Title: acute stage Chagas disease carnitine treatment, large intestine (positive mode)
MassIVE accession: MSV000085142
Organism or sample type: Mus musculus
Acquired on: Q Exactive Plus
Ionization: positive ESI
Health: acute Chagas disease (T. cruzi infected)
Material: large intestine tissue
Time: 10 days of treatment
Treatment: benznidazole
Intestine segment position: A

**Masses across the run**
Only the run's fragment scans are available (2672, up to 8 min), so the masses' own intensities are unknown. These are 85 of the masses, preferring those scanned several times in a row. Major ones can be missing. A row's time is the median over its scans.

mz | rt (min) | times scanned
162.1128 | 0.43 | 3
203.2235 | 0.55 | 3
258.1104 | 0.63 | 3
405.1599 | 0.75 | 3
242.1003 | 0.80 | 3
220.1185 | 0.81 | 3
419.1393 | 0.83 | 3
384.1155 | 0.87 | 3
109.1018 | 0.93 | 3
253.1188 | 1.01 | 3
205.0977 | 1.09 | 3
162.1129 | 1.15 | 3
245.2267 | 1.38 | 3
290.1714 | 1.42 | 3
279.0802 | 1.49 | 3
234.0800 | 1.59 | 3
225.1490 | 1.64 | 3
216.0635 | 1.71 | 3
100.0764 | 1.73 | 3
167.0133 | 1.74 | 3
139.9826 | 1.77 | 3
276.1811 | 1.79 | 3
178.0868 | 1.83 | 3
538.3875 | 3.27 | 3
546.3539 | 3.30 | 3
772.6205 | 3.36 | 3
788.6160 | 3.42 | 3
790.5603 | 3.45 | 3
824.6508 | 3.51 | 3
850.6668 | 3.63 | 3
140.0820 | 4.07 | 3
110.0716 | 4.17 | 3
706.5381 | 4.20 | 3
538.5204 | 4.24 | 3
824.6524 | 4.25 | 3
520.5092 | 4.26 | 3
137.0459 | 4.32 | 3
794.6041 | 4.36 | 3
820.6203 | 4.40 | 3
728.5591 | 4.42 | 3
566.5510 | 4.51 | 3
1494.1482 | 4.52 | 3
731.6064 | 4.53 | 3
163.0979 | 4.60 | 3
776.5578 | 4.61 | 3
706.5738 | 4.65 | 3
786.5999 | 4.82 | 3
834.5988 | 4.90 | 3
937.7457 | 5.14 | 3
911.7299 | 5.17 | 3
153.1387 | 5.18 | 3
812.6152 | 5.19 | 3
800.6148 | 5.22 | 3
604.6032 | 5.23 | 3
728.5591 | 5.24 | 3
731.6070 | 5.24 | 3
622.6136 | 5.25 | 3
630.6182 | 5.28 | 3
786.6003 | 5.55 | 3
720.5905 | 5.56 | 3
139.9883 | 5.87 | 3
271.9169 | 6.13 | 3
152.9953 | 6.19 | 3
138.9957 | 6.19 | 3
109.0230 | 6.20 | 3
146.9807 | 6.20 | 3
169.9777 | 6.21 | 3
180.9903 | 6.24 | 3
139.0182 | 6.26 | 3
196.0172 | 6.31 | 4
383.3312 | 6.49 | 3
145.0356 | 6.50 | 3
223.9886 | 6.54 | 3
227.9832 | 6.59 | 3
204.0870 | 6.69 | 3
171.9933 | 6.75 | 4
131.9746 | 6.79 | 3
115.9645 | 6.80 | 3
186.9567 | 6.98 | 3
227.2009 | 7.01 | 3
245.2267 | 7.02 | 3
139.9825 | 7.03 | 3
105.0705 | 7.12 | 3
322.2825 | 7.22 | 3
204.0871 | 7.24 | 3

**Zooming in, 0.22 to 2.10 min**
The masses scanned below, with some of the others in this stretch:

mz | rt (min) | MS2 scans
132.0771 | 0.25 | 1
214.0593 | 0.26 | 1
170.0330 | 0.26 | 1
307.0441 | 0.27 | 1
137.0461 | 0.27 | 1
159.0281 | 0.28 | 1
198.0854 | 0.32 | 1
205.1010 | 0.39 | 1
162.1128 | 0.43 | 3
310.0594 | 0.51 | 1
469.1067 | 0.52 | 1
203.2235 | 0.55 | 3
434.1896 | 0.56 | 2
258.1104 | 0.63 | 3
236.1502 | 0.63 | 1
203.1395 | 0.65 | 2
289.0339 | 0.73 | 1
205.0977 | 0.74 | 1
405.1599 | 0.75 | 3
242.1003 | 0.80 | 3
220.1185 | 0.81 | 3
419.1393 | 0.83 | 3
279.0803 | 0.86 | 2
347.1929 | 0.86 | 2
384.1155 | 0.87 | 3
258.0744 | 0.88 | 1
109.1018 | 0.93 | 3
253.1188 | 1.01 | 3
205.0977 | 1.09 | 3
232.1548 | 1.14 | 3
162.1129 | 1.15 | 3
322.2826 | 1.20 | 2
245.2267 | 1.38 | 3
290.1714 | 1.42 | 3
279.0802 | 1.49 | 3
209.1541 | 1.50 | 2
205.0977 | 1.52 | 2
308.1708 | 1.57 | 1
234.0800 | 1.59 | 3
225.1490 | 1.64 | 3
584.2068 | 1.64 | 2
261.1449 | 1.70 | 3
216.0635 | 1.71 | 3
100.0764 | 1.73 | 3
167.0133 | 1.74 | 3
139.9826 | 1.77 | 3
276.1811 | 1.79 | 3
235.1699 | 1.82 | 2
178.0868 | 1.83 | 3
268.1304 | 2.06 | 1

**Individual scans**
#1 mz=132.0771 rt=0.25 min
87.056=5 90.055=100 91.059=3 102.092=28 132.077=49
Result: [M+H]+ of C4H9N3O2, probably Creatine, CN(CC(=O)O)C(=N)N. Likely class: Carboxylic acids and derivatives.
Ranked candidates for C4H9N3O2 [M+H]+:
- Creatine, CN(CC(=O)O)C(=N)N: 83%
- other: 17%
Peak assignments:
- 132.077 = C4H10N3O2+ precursor
- 90.055 = C3H8NO2+ loss of CH2N2
- 87.056 = C3H7N2O+ loss of CH3NO

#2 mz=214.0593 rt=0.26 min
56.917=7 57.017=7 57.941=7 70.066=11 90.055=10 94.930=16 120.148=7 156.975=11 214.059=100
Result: Tentative composition C6H13KN3O3+. This ion alone may not settle the call.

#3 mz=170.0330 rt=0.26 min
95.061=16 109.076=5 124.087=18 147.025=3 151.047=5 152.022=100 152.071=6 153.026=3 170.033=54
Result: Elutes with scan 1, and the two masses fit one molecule, C4H9N3O2, as [M+H]+ there and [M+K]+ here. [M+K]+ of C4H9N3O2, probably Creatine, CN(CC(=O)O)C(=N)N. Likely class: Carboxylic acids and derivatives. This ion alone may not settle the call.
Peak assignments:
- 170.033 = C4H9KN3O2+ precursor
- 152.022 = C4H7KN3O+ loss of H2O

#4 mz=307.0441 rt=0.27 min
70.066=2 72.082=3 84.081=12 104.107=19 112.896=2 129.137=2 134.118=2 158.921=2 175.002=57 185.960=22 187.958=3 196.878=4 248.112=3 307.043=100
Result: Tentative composition C10H12KN4O5+. This ion alone may not settle the call.
Peak assignments:
- 307.043 = C10H12KN4O5+ precursor
- 175.002 = C5H4KN4O+ loss of C5H8O4
- 84.081 = C5H10N+
- 72.082 = C4H10N+

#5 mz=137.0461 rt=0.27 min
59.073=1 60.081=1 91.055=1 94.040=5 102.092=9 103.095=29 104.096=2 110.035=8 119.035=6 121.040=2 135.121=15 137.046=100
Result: Ion formula C5H5N4O+; adduct and structure open.

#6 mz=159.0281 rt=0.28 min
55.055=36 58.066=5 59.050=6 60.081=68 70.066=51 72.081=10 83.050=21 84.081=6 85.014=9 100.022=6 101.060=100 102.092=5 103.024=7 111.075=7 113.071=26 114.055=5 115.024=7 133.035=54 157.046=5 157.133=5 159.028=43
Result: By mass alone: 83.050 C5H7O+, 59.050 C3H7O+, 55.055 C4H7+.

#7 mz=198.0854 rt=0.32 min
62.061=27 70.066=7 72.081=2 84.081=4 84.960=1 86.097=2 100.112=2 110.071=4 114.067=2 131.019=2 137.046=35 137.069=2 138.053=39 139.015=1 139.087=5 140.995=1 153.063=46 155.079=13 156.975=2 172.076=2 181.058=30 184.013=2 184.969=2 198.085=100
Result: Formula C6H13N3O3, ion [M+Na]+. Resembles Citrulline (NC(=O)NCCCC(N)C(=O)O) but not peak for peak; possibly an isomer. Belongs to Organic acids and derivatives > Carboxylic acids and derivatives.
Peak assignments:
- 198.085 = C6H13N3NaO3+ precursor
- 181.058 = C6H10N2NaO3+ loss of NH3
- 155.079 = C5H12N2NaO2+ loss of HNCO
- 153.063 = C5H10N2NaO2+ loss of CH3NO
- 138.053 = C5H9NNaO2+ loss of CH4N2O
- 137.069 = C5H10N2NaO+ loss of CH3NO2

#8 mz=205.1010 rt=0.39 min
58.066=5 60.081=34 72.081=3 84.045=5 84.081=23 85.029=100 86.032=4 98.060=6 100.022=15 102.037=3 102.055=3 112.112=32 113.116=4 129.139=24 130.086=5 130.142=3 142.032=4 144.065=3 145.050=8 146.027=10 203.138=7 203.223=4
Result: Formula candidates: C8H17N2O2S+, score 0.31. Neutral losses: C3H9N to 146.027. By mass alone: 129.139 C7H17N2+, 112.112 C7H14N+, 98.060 C5H8NO+, 85.029 C4H5O2+, 84.081 C5H10N+, 60.081 C3H10N+, 58.066 C3H8N+.

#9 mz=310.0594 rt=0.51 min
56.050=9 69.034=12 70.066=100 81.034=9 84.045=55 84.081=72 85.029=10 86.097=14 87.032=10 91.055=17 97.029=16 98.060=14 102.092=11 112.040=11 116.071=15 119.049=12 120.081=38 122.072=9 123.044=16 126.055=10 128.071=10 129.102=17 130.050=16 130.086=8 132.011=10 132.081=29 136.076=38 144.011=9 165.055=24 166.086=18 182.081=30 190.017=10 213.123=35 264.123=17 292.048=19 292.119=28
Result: Formula candidates: C10H16NO8S+, score 0.53. Under C10H16NO8S+: assigned product ions: 292.048 C10H14NO7S+, 190.017 C6H8NO4S+, 182.081 C9H12NO3+, 166.086 C9H12NO2+, 165.055 C9H9O3+, 144.011 C5H6NO2S+, 136.076 C8H10NO+, 132.081 C9H10N+, 132.011 C4H6NO2S+, 130.086 C6H12NO2+, 130.050 C5H8NO3+, 128.071 C6H10NO2+, 126.055 C6H8NO2+, 123.044 C7H7O2+, 120.081 C8H10N+, 119.049 C8H7O+, 116.071 C5H10NO2+, 112.040 C5H6NO2+, 102.092 C5H12NO+, 98.060 C5H8NO+, 97.029 C5H5O2+, 91.055 C7H7+, 86.097 C5H12N+, 85.029 C4H5O2+, 84.081 C5H10N+, 84.045 C4H6NO+, 81.034 C5H5O+, 70.066 C4H8N+, 69.034 C4H5O+, 56.050 C3H6N+. Neutral losses: H2O to 292.048.

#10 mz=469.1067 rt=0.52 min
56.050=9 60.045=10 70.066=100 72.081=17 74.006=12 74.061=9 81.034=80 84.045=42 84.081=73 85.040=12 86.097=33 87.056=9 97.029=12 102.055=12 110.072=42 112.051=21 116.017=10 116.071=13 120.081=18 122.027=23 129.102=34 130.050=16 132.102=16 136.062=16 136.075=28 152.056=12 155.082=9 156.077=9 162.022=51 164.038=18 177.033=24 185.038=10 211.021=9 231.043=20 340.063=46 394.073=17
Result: Neutral losses: C5H7NO3 to 340.063. By mass alone: 156.077 C6H10N3O2+, 130.050 C5H8NO3+, 120.081 C8H10N+, 116.071 C5H10NO2+, 110.072 C5H8N3+, 102.055 C4H8NO2+, 97.029 C5H5O2+, 87.056 C3H7N2O+, 86.097 C5H12N+, 85.040 C3H5N2O+, 84.081 C5H10N+, 84.045 C4H6NO+, 81.034 C5H5O+, 74.061 C3H8NO+, 72.081 C4H10N+, 70.066 C4H8N+, 60.045 C2H6NO+, 56.050 C3H6N+.

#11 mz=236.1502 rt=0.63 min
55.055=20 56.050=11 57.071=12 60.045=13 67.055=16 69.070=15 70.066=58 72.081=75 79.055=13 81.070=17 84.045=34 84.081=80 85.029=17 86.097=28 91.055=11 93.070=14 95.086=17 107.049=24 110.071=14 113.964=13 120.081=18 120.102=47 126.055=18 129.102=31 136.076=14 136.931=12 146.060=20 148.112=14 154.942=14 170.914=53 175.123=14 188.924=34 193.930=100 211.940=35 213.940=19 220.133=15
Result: By mass alone: 120.102 C5H14NO2+, 110.071 C5H8N3+, 86.097 C5H12N+, 84.081 C5H10N+, 72.081 C4H10N+, 70.066 C4H8N+, 69.070 C5H9+, 60.045 C2H6NO+, 57.071 C4H9+, 56.050 C3H6N+, 55.055 C4H7+.

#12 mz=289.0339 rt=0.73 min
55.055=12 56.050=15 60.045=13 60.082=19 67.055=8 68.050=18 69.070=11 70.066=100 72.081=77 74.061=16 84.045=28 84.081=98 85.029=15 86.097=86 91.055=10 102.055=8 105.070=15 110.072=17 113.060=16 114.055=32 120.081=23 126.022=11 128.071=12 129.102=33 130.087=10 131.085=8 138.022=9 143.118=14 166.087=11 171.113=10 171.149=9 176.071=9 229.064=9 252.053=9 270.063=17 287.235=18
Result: By mass alone: 114.055 C5H8NO2+, 110.072 C5H8N3+, 105.070 C8H9+, 102.055 C4H8NO2+, 91.055 C7H7+, 86.097 C5H12N+, 85.029 C4H5O2+, 84.081 C5H10N+, 84.045 C4H6NO+, 74.061 C3H8NO+, 72.081 C4H10N+, 70.066 C4H8N+, 69.070 C5H9+, 68.050 C4H6N+, 67.055 C5H7+, 60.082 C3H10N+, 60.045 C2H6NO+, 56.050 C3H6N+, 55.055 C4H7+.

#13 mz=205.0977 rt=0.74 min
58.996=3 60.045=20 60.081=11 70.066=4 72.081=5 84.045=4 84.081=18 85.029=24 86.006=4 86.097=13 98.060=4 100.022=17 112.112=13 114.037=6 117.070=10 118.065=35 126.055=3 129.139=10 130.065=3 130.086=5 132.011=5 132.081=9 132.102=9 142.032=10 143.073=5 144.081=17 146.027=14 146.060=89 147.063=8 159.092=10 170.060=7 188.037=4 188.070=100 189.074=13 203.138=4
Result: C11H13N2O2+; most likely C11H12N2O2 as [M+H]+. No structure assigned. Likely class: Carboxylic acids and derivatives.
Ranked candidates for C11H12N2O2 [M+H]+:
- Tryptophan, NC(Cc1c[nH]c2ccccc12)C(=O)O: 38%
- 2-(1H-indol-3-ylmethylamino)acetic acid, O=C(O)CNCc1c[nH]c2ccccc12: 3%
- other: 59%
Peak assignments:
- 188.070 = C11H10NO2+ loss of NH3
- 170.060 = C11H8NO+ loss of H2O + NH3
- 159.092 = C10H11N2+ loss of CH2O2
- 146.060 = C9H8NO+ loss of C2H5NO
- 144.081 = C10H10N+ loss of CH3NO2
- 132.081 = C9H10N+ loss of C2H3NO2
- 118.065 = C8H8N+ loss of C3H5NO2
- 117.070 = C9H9+ loss of C2H4N2O2
- 85.029 = C4H5O2+ loss of C7H8N2
- 84.081 = C5H10N+ loss of C6H3NO2
- 60.045 = C2H6NO+ loss of C9H7NO

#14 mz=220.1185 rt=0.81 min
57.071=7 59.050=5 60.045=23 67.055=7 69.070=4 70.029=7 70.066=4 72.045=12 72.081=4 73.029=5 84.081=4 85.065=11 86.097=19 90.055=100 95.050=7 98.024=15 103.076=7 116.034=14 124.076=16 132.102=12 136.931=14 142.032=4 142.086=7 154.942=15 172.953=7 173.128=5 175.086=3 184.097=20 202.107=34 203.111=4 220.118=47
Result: C9H17NO5, [M+H]+: pantothenic acid or an isomer (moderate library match). CC(C)(CO)C(O)C(=O)NCCC(=O)O. Class: Organic oxygen compounds > Organooxygen compounds.
Peak assignments:
- 220.118 = C9H18NO5+ precursor
- 202.107 = C9H16NO4+ loss of H2O
- 184.097 = C9H14NO3+ loss of 2 H2O
- 142.086 = C7H12NO2+ loss of C2H6O3
- 124.076 = C7H10NO+
- 116.034 = C4H6NO3+ loss of C5H12O2
- 103.076 = C5H11O2+ loss of C4H7NO3
- 98.024 = C4H4NO2+
- 95.050 = C6H7O+
- 90.055 = C3H8NO2+ loss of C6H10O3
- 86.097 = C5H12N+ loss of C4H6O5
- 85.065 = C5H9O+ loss of C4H9NO4
- 73.029 = C3H5O2+ loss of C6H13NO3
- 72.045 = C3H6NO+ loss of C6H12O4
- 70.029 = C3H4NO+ loss of C6H14O4
- 69.070 = C5H9+ loss of C4H9NO5
- 67.055 = C5H7+ loss of C4H11NO5
- 59.050 = C3H7O+ loss of C6H11NO4
- 57.071 = C4H9+ loss of C5H9NO5

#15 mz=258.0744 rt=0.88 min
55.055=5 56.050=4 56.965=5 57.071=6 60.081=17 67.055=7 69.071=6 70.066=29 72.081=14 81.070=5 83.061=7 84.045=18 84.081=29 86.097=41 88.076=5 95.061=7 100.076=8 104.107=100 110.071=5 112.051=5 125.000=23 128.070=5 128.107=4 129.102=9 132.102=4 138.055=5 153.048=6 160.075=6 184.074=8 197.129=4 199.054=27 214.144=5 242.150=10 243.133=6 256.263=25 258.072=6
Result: Appears at about the same time as scan 14, and together they fit one molecule, C9H17NO5, as [M+H]+ there and [M+K]+ here. From this scan alone: Tentative composition C12H13NNaO4+. This ion alone may not settle the call.

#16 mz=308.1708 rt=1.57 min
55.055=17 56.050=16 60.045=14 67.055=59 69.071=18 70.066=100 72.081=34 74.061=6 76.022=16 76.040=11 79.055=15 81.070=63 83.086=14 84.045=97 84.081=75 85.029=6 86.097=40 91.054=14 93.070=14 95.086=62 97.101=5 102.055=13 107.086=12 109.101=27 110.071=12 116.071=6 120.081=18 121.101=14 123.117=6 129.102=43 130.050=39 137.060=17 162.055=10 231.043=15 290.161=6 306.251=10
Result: Tentative composition C13H26NO7+. This ion alone may not settle the call.
Peak assignments:
- 290.161 = C13H24NO6+ loss of H2O
- 162.055 = C9H8NO2+
- 137.060 = C8H9O2+
- 130.050 = C5H8NO3+ loss of C8H18O4
- 123.117 = C9H15+ loss of C4H11NO7
- 121.101 = C9H13+
- 120.081 = C8H10N+
- 116.071 = C5H10NO2+ loss of C8H16O5
- 109.101 = C8H13+ loss of C5H13NO7
- 107.086 = C8H11+
- 102.055 = C4H8NO2+
- 97.101 = C7H13+
- 95.086 = C7H11+
- 93.070 = C7H9+
- 91.054 = C7H7+
- 86.097 = C5H12N+
- 85.029 = C4H5O2+
- 84.081 = C5H10N+
- 84.045 = C4H6NO+
- 83.086 = C6H11+
- 81.070 = C6H9+
- 79.055 = C6H7+
- 76.040 = C2H6NO2+
- 74.061 = C3H8NO+
- 72.081 = C4H10N+
- 70.066 = C4H8N+
- 69.071 = C5H9+
- 67.055 = C5H7+
- 60.045 = C2H6NO+
- 56.050 = C3H6N+
- 55.055 = C4H7+

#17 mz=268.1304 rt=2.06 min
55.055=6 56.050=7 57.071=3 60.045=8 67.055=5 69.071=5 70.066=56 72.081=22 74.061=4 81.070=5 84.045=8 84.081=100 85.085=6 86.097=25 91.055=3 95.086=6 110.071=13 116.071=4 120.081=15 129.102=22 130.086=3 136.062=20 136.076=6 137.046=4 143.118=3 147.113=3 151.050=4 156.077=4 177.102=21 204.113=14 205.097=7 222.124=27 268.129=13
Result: Formula candidates: C12H18N3O4+, score 0.34. By mass alone: 120.081 C8H10N+, 110.071 C5H8N3+, 95.086 C7H11+, 86.097 C5H12N+, 84.081 C5H10N+, 84.045 C4H6NO+, 81.070 C6H9+, 72.081 C4H10N+, 70.066 C4H8N+, 60.045 C2H6NO+, 56.050 C3H6N+, 55.055 C4H7+.

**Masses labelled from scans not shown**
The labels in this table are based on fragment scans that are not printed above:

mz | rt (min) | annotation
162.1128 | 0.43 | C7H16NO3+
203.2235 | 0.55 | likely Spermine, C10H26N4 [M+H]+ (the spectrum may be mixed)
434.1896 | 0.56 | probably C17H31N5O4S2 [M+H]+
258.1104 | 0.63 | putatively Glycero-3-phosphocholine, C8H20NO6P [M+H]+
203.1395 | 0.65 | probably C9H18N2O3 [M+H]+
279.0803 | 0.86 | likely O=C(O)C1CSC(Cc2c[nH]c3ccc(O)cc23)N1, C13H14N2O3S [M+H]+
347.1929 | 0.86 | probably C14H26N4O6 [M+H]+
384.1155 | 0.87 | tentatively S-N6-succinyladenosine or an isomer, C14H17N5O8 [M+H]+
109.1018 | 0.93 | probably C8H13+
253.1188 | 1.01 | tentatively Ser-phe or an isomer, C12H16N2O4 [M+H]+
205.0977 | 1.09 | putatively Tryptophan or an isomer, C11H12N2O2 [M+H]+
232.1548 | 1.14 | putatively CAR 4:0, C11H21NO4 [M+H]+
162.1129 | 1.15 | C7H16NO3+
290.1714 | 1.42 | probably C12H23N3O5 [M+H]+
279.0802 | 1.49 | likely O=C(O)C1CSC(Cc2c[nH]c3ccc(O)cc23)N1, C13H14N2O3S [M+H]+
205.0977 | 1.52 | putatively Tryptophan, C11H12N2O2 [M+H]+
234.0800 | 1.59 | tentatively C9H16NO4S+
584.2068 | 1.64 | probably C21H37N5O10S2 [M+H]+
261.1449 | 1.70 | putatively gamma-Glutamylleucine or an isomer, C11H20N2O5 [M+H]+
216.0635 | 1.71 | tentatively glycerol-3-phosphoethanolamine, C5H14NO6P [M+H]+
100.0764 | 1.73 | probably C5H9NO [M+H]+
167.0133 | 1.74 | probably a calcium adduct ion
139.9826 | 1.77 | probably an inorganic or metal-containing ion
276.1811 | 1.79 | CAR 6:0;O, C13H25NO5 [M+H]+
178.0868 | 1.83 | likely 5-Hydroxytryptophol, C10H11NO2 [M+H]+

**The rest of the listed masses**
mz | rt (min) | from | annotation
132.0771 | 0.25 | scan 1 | likely Creatine, C4H9N3O2 [M+H]+
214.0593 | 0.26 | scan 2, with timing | probably [M+K]+ of the molecule that gives 198.0854 (tentatively Citrulline or an isomer)
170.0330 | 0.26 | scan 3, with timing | probably [M+K]+ of the molecule that gives 132.0771 (likely Creatine)
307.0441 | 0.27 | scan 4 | tentatively C10H12KN4O5+
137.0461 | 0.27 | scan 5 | probably C5H5N4O+
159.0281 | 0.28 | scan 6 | unassigned
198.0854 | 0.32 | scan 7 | tentatively Citrulline or an isomer, C6H13N3O3 [M+Na]+
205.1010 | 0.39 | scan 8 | unassigned
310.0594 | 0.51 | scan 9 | unassigned
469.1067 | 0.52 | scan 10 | unassigned
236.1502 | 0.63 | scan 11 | unassigned
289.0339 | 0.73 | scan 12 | unassigned
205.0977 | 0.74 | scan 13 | probably C11H12N2O2 [M+H]+
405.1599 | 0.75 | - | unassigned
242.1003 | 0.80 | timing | probably [M+Na]+ of the molecule that gives 220.1185 (tentatively pantothenic acid or an isomer)
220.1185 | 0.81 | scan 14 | tentatively pantothenic acid or an isomer, C9H17NO5 [M+H]+
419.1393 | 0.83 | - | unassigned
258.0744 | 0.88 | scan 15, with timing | tentatively C12H13NNaO4+, though it may just be [M+K]+ of the molecule that gives 220.1185 (tentatively pantothenic acid or an isomer)
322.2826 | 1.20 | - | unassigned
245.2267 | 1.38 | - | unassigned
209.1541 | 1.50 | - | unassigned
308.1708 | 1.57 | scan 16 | tentatively C13H26NO7+
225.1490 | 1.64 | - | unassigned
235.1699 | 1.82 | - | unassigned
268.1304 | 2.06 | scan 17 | unassigned

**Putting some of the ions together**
- At 0.25 min, 2 masses probably come from one molecule, likely Creatine (C4H9N3O2): 132.0771 [M+H]+ and 170.0330 [M+K]+.
- At 0.32 min, 2 masses probably come from one molecule, tentatively Citrulline or an isomer (C6H13N3O3): 198.0854 [M+Na]+ and 214.0593 [M+K]+.
- At 0.81 min, 2 masses probably come from one molecule, tentatively pantothenic acid or an isomer (C9H17NO5): 220.1185 [M+H]+ and 242.1003 [M+Na]+.